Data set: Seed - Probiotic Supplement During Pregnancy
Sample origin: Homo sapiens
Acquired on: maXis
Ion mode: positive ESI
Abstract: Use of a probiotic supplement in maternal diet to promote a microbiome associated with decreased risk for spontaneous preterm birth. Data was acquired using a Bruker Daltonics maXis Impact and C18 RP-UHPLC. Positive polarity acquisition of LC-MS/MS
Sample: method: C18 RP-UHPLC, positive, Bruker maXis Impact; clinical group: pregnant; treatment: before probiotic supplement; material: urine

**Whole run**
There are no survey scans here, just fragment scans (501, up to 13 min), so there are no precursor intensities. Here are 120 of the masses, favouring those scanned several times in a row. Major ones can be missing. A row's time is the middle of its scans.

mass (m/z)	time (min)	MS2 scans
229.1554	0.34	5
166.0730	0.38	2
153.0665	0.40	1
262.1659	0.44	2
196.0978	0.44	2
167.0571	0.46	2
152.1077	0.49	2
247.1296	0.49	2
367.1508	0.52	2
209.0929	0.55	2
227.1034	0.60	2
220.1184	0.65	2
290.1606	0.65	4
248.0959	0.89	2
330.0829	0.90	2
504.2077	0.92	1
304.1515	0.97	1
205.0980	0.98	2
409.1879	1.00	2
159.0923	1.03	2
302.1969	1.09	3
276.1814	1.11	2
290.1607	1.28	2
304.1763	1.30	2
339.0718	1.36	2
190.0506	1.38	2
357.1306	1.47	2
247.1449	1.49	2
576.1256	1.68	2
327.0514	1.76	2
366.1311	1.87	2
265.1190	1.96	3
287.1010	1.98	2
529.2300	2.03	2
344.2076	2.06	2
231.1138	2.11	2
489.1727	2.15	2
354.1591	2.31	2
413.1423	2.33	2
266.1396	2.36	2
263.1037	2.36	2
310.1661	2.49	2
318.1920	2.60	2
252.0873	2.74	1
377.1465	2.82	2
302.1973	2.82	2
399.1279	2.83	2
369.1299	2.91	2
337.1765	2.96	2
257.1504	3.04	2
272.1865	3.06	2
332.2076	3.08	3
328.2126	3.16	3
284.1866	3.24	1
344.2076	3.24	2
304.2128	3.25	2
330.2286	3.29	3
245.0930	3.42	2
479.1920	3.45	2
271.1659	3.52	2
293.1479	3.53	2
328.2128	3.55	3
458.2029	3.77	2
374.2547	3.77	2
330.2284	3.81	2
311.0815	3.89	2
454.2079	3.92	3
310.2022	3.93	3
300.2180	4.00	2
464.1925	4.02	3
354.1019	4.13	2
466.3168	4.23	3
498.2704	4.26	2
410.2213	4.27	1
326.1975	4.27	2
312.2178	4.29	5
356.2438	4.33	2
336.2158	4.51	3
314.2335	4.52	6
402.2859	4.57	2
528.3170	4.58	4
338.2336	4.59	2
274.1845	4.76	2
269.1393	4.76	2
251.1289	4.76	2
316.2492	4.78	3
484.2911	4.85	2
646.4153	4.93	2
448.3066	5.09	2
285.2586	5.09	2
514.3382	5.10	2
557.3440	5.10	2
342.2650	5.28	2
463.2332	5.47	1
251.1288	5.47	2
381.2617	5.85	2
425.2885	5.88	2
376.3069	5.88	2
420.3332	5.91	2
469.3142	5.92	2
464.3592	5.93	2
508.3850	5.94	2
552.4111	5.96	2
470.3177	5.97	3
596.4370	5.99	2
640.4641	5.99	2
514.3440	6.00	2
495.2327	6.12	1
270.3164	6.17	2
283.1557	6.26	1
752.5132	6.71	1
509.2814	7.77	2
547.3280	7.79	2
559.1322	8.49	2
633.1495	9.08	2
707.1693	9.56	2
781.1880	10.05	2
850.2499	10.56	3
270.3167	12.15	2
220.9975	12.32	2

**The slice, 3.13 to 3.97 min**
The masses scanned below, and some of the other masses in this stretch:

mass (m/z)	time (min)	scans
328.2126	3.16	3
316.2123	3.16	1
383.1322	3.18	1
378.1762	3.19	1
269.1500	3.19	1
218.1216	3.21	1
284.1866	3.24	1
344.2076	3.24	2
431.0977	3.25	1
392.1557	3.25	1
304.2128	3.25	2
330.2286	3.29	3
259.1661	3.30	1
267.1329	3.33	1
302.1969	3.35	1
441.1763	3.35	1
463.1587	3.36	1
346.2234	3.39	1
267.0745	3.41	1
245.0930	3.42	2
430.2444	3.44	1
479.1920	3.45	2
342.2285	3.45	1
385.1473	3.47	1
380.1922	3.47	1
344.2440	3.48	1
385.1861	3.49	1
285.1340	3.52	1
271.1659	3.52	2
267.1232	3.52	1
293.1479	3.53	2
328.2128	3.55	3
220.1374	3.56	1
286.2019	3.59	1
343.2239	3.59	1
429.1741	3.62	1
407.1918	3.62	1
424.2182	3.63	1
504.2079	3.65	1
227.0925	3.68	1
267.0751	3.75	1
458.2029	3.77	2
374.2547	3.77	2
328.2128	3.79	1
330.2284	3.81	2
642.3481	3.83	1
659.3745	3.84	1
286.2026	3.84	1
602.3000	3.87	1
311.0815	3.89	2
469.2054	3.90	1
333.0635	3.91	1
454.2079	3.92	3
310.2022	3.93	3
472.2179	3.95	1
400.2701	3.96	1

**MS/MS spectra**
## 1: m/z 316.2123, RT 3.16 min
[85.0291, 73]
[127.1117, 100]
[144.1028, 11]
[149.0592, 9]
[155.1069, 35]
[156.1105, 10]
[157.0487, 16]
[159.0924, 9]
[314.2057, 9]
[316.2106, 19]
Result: Lipid: CAR 9:1;O (C16H29NO5, [M+H]+).

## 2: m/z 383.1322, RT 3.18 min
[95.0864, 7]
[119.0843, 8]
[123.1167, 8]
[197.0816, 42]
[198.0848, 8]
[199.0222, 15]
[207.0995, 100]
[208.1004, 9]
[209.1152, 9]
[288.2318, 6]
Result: Likely formula C16H24O9 ([M+Na]+, ion C16H24NaO9+). (p = 0.99)

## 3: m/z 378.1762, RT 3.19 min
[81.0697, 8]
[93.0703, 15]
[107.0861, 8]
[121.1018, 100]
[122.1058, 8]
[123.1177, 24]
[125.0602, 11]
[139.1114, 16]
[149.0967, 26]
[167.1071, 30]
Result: Elutes with scan 2, and together they fit one molecule, C16H24O9, as [M+Na]+ there and [M+NH4]+ here. That would make the ion C16H28NO9+.

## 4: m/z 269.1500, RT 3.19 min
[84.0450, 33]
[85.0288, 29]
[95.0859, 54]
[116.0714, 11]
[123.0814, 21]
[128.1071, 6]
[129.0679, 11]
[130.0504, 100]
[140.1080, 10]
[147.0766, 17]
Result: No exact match. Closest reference: a known compound, CCCC=CC(=O)NC(CCC(N)=O)C(=O)O ([M+H]+ 243.1339), shifted by +26.0157 (+C2H2). (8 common, 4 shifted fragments) Formula C13H20N2O4, [M+H]+. Most simply C2H2 more (two carbons and a double bond), position undetermined. Treat the relationship as a lead only.

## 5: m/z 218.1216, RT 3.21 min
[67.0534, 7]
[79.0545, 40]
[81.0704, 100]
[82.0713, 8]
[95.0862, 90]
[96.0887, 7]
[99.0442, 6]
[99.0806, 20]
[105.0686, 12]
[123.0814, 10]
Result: Ion formula C10H20NO2S+; adduct and structure open. (p = 0.96)

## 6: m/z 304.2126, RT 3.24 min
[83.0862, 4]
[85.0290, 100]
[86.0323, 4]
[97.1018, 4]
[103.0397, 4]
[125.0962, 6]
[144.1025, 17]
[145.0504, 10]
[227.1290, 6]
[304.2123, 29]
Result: [M+H]+ of CAR 8:0;O, C15H29NO5 (rule-based lipid annotation).

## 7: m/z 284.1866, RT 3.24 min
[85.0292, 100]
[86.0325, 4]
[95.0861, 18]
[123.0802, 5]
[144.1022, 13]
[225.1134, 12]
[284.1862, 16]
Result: acylcarnitine; CAR 8:2; C15H25NO4; [M+H]+.

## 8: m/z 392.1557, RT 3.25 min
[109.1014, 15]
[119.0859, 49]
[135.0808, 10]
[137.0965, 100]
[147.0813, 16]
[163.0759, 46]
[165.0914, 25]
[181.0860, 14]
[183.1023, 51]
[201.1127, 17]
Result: Likely formula C16H22O10 ([M+NH4]+, ion C16H26NO10+). (p = 0.94)

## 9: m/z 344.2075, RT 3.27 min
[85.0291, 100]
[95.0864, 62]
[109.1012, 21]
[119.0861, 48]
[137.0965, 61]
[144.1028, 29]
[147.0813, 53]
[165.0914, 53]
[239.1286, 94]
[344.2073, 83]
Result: Fragments are those of a acylcarnitine. Mass fits CAR 10:2;O2, C17H29NO6, as [M+H]+.

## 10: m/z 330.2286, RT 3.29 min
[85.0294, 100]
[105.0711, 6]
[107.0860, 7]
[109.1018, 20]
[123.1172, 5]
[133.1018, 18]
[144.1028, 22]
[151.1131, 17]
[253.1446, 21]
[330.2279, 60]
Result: Lipid: CAR 10:1;O (C17H31NO5, [M+H]+).

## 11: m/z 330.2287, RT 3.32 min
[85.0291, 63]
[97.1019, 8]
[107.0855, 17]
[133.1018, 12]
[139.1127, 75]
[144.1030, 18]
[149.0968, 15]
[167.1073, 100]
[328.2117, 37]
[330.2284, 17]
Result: Level 3: CAR 10:1;O | C17H31NO5 | [M+H]+. The places of the oxygens and of any double bond are not determined.

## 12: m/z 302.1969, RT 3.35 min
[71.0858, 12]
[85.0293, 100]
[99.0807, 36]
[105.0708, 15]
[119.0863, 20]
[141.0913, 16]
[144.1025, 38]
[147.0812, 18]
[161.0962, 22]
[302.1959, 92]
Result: [M+H]+ of CAR 8:1;O, C15H27NO5 (rule-based lipid annotation).

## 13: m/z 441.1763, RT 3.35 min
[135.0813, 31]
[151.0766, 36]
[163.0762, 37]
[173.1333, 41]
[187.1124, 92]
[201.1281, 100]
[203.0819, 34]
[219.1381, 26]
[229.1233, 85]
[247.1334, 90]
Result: Likely formula C21H28O10 ([M+H]+, ion C21H29O10+). (p = 0.97)

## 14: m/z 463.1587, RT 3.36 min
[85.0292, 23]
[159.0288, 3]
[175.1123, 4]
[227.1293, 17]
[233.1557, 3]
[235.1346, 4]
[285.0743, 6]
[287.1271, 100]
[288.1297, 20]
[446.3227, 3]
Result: Comes out with scan 13, and together they fit one molecule, C21H28O10, as [M+H]+ there and [M+Na]+ here. The ion is then C21H28NaO10+.

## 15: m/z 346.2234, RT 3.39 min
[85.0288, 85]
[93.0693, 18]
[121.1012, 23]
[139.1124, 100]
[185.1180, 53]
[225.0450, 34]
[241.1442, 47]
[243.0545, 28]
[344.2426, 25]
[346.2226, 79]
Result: Level 3: CAR 10:1;O2 | C17H31NO6 | [M+H]+.

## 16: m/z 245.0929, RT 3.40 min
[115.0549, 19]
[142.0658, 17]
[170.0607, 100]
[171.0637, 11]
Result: Likely formula C13H12N2O3 ([M+H]+, ion C13H13N2O3+). (p = 1.00) Likely class: Carboxylic acids and derivatives.

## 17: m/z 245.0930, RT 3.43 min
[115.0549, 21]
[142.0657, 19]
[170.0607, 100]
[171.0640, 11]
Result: Likely formula C13H12N2O3 ([M+H]+, ion C13H13N2O3+). (p = 1.00) Likely class: Carboxylic acids and derivatives.

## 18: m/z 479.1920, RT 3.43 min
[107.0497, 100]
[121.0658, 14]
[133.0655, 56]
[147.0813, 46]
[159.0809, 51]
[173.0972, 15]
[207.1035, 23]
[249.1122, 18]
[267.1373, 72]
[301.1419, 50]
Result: Likely formula C24H30O10 ([M+H]+, ion C24H31O10+). (p = 0.94). Likely class: Lignan glycosides.
Candidates for C24H30O10 [M+H]+, with the chance of each:
  0.11 Enterodiol glucuronide, O=C(O)C1OC(Oc2cccc(CC(CO)C(CO)Cc3cccc(O)c3)c2)C(O)C(O)C1O
  0.89 something else

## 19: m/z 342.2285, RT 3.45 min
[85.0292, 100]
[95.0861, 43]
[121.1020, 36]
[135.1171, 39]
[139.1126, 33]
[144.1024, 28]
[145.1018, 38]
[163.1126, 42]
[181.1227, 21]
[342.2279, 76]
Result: [M+H]+ of CAR 11:2;O, C18H31NO5 (rule-based lipid annotation).

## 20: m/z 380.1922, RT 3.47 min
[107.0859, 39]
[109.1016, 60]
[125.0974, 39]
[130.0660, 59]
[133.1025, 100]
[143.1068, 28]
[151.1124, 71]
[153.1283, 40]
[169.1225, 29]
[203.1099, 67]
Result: Ion formula C16H30NO9+; adduct and structure open. This scan alone may not settle the call. (p = 0.94)

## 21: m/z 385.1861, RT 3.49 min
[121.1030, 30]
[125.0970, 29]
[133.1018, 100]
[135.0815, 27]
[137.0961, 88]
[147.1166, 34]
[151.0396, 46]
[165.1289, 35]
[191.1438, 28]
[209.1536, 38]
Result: Ion formula probably C19H29O8+. (p = 0.58)

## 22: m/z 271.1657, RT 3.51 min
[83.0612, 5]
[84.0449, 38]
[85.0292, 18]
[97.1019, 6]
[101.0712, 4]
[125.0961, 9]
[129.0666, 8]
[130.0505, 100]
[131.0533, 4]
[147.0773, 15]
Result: Likely formula C13H22N2O4 ([M+H]+, ion C13H23N2O4+). (p = 0.94)

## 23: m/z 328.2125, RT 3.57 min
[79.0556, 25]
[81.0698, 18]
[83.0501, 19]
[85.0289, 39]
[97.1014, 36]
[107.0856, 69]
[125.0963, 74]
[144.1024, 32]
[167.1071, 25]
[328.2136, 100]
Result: Lipid: CAR 10:2;O (C17H29NO5, [M+H]+).

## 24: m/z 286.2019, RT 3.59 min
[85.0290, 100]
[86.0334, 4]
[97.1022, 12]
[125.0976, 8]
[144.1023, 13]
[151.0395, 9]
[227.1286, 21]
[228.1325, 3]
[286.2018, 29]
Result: Level 3: CAR 8:1 | C15H27NO4 | [M+H]+.

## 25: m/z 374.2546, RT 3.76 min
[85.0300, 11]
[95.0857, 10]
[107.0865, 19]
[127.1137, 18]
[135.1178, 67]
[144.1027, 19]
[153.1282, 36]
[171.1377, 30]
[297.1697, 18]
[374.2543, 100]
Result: Likely formula C19H35NO6 ([M+H]+, ion C19H36NO6+). (p = 0.80).
Candidates for C19H35NO6 [M+H]+, with the chance of each:
  0.12 CCCCCC(O)C1CCC(CC(=O)OC(CC(=O)[O-])C[N+](C)(C)C)O1 (in silico)
  0.88 something else

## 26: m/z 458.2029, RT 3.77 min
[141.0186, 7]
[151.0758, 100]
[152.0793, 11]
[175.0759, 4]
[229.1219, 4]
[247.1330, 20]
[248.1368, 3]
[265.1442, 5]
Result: Likely formula C21H28O10 ([M+NH4]+, ion C21H32NO10+). (p = 1.00).
Candidates for C21H28O10 [M+NH4]+, with the chance of each:
  0.45 gamma-CEHC glucuronide, Cc1c(OC2OC(C(=O)O)C(O)C(O)C2O)cc2c(c1C)OC(C)(CCC(=O)O)CC2
  0.55 something else

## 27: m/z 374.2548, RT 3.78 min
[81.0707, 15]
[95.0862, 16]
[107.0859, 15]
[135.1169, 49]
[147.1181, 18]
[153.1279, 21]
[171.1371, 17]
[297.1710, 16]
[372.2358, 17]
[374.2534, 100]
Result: Ion formula C19H36NO6+; adduct and structure open. (p = 0.98)

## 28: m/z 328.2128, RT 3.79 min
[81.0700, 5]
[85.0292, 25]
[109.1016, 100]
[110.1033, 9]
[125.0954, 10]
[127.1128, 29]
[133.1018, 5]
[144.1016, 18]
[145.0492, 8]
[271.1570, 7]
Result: Ion formula C17H30NO5+; adduct and structure open. (p = 0.93)

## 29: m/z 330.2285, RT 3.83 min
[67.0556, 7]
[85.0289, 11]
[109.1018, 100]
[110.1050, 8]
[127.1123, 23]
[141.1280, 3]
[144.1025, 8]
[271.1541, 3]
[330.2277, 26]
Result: Ion formula C17H32NO5+; adduct and structure open. (p = 1.00)

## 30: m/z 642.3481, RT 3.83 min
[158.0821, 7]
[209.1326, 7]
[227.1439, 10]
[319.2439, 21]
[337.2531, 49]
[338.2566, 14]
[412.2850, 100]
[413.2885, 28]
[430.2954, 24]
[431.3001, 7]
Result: [M+H]+ of C32H51NO12; a weak lead is CC(CCC(=O)NCC(=O)O)C1CCC2C3C(O)CC4CC(OC5OC(C(=O)O)C(O)C(O)C5O)CCC4(C)C3CC(O)C12C or something close to it. (p = 0.53). Likely class: Steroids and steroid derivatives.
Candidates for C32H51NO12 [M+H]+, with the chance of each:
  0.41 CC(CCC(=O)NCC(=O)O)C1CCC2C3C(O)CC4CC(OC5OC(C(=O)O)C(O)C(O)C5O)CCC4(C)C3CC(O)C12C
  0.04 CC(CCC(=O)NCC(=O)O)C1CCC2C3C(O)CC4CC(O)CCC4(C)C3CC(OC3OC(C(=O)O)C(O)C(O)C3O)C12C (in silico)
  0.04 CC(CCC(=O)NCC(=O)O)C1CCC2C3CCC4CC(OC5OC(C(=O)O)C(O)C(O)C5O)CC(O)C4(C)C3CC(O)C12C
  0.51 something else

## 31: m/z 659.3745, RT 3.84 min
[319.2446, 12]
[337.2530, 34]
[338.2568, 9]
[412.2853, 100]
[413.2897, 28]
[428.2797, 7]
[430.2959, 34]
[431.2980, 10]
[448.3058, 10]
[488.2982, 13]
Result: Appears at about the same time as scan 30, and the two masses fit one molecule, C32H51NO12, as [M+H]+ there and [M+NH4]+ here. [M+NH4]+ of C32H51NO12; a weak lead is CC(CCC(=O)NCC(=O)O)C1CCC2C3C(O)CC4CC(OC5OC(C(=O)O)C(O)C(O)C5O)CCC4(C)C3CC(O)C12C or something close to it. (p = 0.51). Likely class: Steroids and steroid derivatives.
Candidates for C32H51NO12 [M+NH4]+, with the chance of each:
  0.28 CC(CCC(=O)NCC(=O)O)C1CCC2C3C(O)CC4CC(OC5OC(C(=O)O)C(O)C(O)C5O)CCC4(C)C3CC(O)C12C
  0.03 CC(CCC(=O)NCC(=O)O)C1CCC2C3C(O)CC4CC(O)CCC4(C)C3CC(OC3OC(C(=O)O)C(O)C(O)C3O)C12C (in silico)
  0.69 something else

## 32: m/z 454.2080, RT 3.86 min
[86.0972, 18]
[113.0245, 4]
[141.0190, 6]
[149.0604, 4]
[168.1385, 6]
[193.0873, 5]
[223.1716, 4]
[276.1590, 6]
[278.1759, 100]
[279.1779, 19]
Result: Likely formula C22H31NO9 ([M+H]+, ion C22H32NO9+). (p = 0.97). Likely class: Organooxygen compounds.
Candidates for C22H31NO9 [M+H]+, with the chance of each:
  0.12 O=C(O)C1OC(Oc2cc(CCCCC(=O)N3CCCCC3)ccc2O)C(O)C(O)C1O (in silico)
  0.10 O=C(O)C1OC(Oc2ccc(CCCCC(=O)N3CCCCC3)cc2O)C(O)C(O)C1O (in silico)
  0.78 something else

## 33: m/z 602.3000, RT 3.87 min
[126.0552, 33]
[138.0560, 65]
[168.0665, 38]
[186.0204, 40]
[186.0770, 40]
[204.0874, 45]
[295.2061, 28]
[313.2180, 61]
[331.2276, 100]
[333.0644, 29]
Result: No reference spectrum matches. No confident formula. Small ions: 168.0665 C8H10NO3+, 138.0560 C7H8NO2+.

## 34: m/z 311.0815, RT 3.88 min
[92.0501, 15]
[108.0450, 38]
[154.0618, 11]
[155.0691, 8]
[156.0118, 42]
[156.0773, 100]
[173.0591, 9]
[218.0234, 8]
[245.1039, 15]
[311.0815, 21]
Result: [M+H]+ of C12H14N4O4S, probably Sulfadimethoxine, COc1cc(NS(=O)(=O)c2ccc(N)cc2)nc(OC)n1. (p = 0.79). Likely class: Benzene and substituted derivatives.
Candidates for C12H14N4O4S [M+H]+, with the chance of each:
  0.79 Sulfadimethoxine, COc1cc(NS(=O)(=O)c2ccc(N)cc2)nc(OC)n1
  0.09 sulphamoprine, COc1cc(OC)nc(NS(=O)(=O)c2ccc(N)cc2)n1
  0.05 Sulfadoxine, COc1ncnc(NS(=O)(=O)c2ccc(N)cc2)c1OC
  0.07 something else

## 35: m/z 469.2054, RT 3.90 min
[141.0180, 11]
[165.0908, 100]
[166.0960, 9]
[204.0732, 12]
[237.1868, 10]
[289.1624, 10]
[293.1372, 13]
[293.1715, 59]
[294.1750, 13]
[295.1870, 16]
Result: Ion formula probably C21H34NaO10+. This ion alone may not settle the call.

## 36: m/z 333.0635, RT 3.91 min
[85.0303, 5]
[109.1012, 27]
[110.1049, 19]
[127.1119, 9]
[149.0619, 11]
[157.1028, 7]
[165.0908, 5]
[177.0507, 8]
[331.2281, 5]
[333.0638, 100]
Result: Appears at about the same time as scan 34, and the two masses fit one molecule, C12H14N4O4S, as [M+H]+ there and [M+Na]+ here. [M+Na]+ of C12H14N4O4S, probably Sulfadimethoxine, COc1cc(NS(=O)(=O)c2ccc(N)cc2)nc(OC)n1. This ion alone may not settle the call. (p = 0.74)

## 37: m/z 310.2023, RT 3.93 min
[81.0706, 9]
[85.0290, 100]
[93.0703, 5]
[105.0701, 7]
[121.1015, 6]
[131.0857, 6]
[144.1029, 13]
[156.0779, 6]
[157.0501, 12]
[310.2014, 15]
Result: Fragments are those of a acylcarnitine. Mass fits CAR 10:3, C17H27NO4, as [M+H]+.

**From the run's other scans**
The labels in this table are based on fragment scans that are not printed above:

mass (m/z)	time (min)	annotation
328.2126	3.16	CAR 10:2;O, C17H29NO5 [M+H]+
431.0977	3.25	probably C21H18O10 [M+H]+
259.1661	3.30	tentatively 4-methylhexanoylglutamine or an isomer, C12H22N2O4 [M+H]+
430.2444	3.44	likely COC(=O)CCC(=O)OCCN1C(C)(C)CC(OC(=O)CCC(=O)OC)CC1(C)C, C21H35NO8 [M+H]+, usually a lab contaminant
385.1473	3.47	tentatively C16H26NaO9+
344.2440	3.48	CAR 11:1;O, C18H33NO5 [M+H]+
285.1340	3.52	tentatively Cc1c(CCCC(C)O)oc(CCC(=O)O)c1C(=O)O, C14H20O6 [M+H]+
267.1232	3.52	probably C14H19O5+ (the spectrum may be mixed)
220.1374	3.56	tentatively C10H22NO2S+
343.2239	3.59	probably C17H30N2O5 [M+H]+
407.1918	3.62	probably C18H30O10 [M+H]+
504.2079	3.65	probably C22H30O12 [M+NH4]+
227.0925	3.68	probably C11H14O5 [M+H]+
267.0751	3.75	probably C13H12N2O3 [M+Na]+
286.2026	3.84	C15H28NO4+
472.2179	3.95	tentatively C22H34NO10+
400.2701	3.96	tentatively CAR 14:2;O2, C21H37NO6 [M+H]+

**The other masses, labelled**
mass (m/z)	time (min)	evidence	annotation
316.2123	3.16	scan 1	CAR 9:1;O, C16H29NO5 [M+H]+
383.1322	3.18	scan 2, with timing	probably [M+Na]+ of the molecule that gives 378.1762 (C16H24O9)
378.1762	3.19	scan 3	probably C16H24O9 [M+NH4]+
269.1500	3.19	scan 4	probably C13H20N2O4 [M+H]+
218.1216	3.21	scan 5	C10H20NO2S+
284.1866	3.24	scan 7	CAR 8:2, C15H25NO4 [M+H]+
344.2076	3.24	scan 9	CAR 10:2;O2, C17H29NO6 [M+H]+
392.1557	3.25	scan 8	probably C16H22O10 [M+NH4]+
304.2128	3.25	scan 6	CAR 8:0;O, C15H29NO5 [M+H]+
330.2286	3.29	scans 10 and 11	CAR 10:1;O, C17H31NO5 [M+H]+
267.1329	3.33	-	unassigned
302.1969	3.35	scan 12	CAR 8:1;O, C15H27NO5 [M+H]+
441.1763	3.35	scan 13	probably C21H28O10 [M+H]+
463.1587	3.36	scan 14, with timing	probably [M+Na]+ of the molecule that gives 441.1763 (C21H28O10)
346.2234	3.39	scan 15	CAR 10:1;O2, C17H31NO6 [M+H]+
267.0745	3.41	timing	probably [M+Na]+ of the molecule that gives 245.0930 (C13H12N2O3)
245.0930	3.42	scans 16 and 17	probably C13H12N2O3 [M+H]+
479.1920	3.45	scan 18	probably C24H30O10 [M+H]+
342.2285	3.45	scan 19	CAR 11:2;O, C18H31NO5 [M+H]+
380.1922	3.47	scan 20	probably C16H30NO9+
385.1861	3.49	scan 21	tentatively C19H29O8+
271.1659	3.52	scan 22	probably C13H22N2O4 [M+H]+
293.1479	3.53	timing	probably [M+Na]+ of the molecule that gives 271.1659 (C13H22N2O4)
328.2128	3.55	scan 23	CAR 10:2;O, C17H29NO5 [M+H]+
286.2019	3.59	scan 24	CAR 8:1, C15H27NO4 [M+H]+
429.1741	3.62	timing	probably [M+Na]+ of the molecule that gives 407.1918 (C18H30O10)
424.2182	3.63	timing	probably [M+NH4]+ of the molecule that gives 407.1918 (C18H30O10)
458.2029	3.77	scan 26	probably C21H28O10 [M+NH4]+
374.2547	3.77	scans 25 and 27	probably C19H35NO6 [M+H]+
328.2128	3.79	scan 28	C17H30NO5+
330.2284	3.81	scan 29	C17H32NO5+
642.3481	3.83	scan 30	tentatively CC(CCC(=O)NCC(=O)O)C1CCC2C3C(O)CC4CC(OC5OC(C(=O)O)C(O)C(O)C5O)CCC4(C)C3CC(O)C12C or an isomer, C32H51NO12 [M+H]+
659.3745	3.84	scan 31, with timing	probably [M+NH4]+ of the molecule that gives 642.3481 (C32H51NO12)
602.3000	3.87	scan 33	unassigned
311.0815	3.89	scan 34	likely Sulfadimethoxine, C12H14N4O4S [M+H]+, often an added standard
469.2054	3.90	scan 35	tentatively C21H34NaO10+
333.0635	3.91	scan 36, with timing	probably [M+Na]+ of the molecule that gives 311.0815 (likely Sulfadimethoxine), often an added standard
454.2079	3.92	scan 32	probably C22H31NO9 [M+H]+
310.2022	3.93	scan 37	CAR 10:3, C17H27NO4 [M+H]+

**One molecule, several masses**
- At 3.19 min, 2 masses probably come from one molecule, C16H24O9: 378.1762 [M+NH4]+ and 383.1322 [M+Na]+.
- At 3.35 min, 2 masses probably come from one molecule, C21H28O10: 441.1763 [M+H]+ and 463.1587 [M+Na]+.
- At 3.42 min, 2 masses probably come from one molecule, C13H12N2O3: 245.0930 [M+H]+ and 267.0745 [M+Na]+.
- At 3.52 min, 2 masses probably come from one molecule, C13H22N2O4: 271.1659 [M+H]+ and 293.1479 [M+Na]+.
- At 3.62 min, 3 masses probably come from one molecule, C18H30O10: 407.1918 [M+H]+, 429.1741 [M+Na]+ and 424.2182 [M+NH4]+.
- At 3.83 min, 2 masses probably come from one molecule, tentatively CC(CCC(=O)NCC(=O)O)C1CCC2C3C(O)CC4CC(OC5OC(C(=O)O)C(O)C(O)C5O)CCC4(C)C3CC(O)C12C or an isomer (C32H51NO12): 642.3481 [M+H]+ and 659.3745 [M+NH4]+.
- At 3.89 min, 2 masses probably come from one molecule, likely Sulfadimethoxine (C12H14N4O4S), often an added standard: 311.0815 [M+H]+ and 333.0635 [M+Na]+.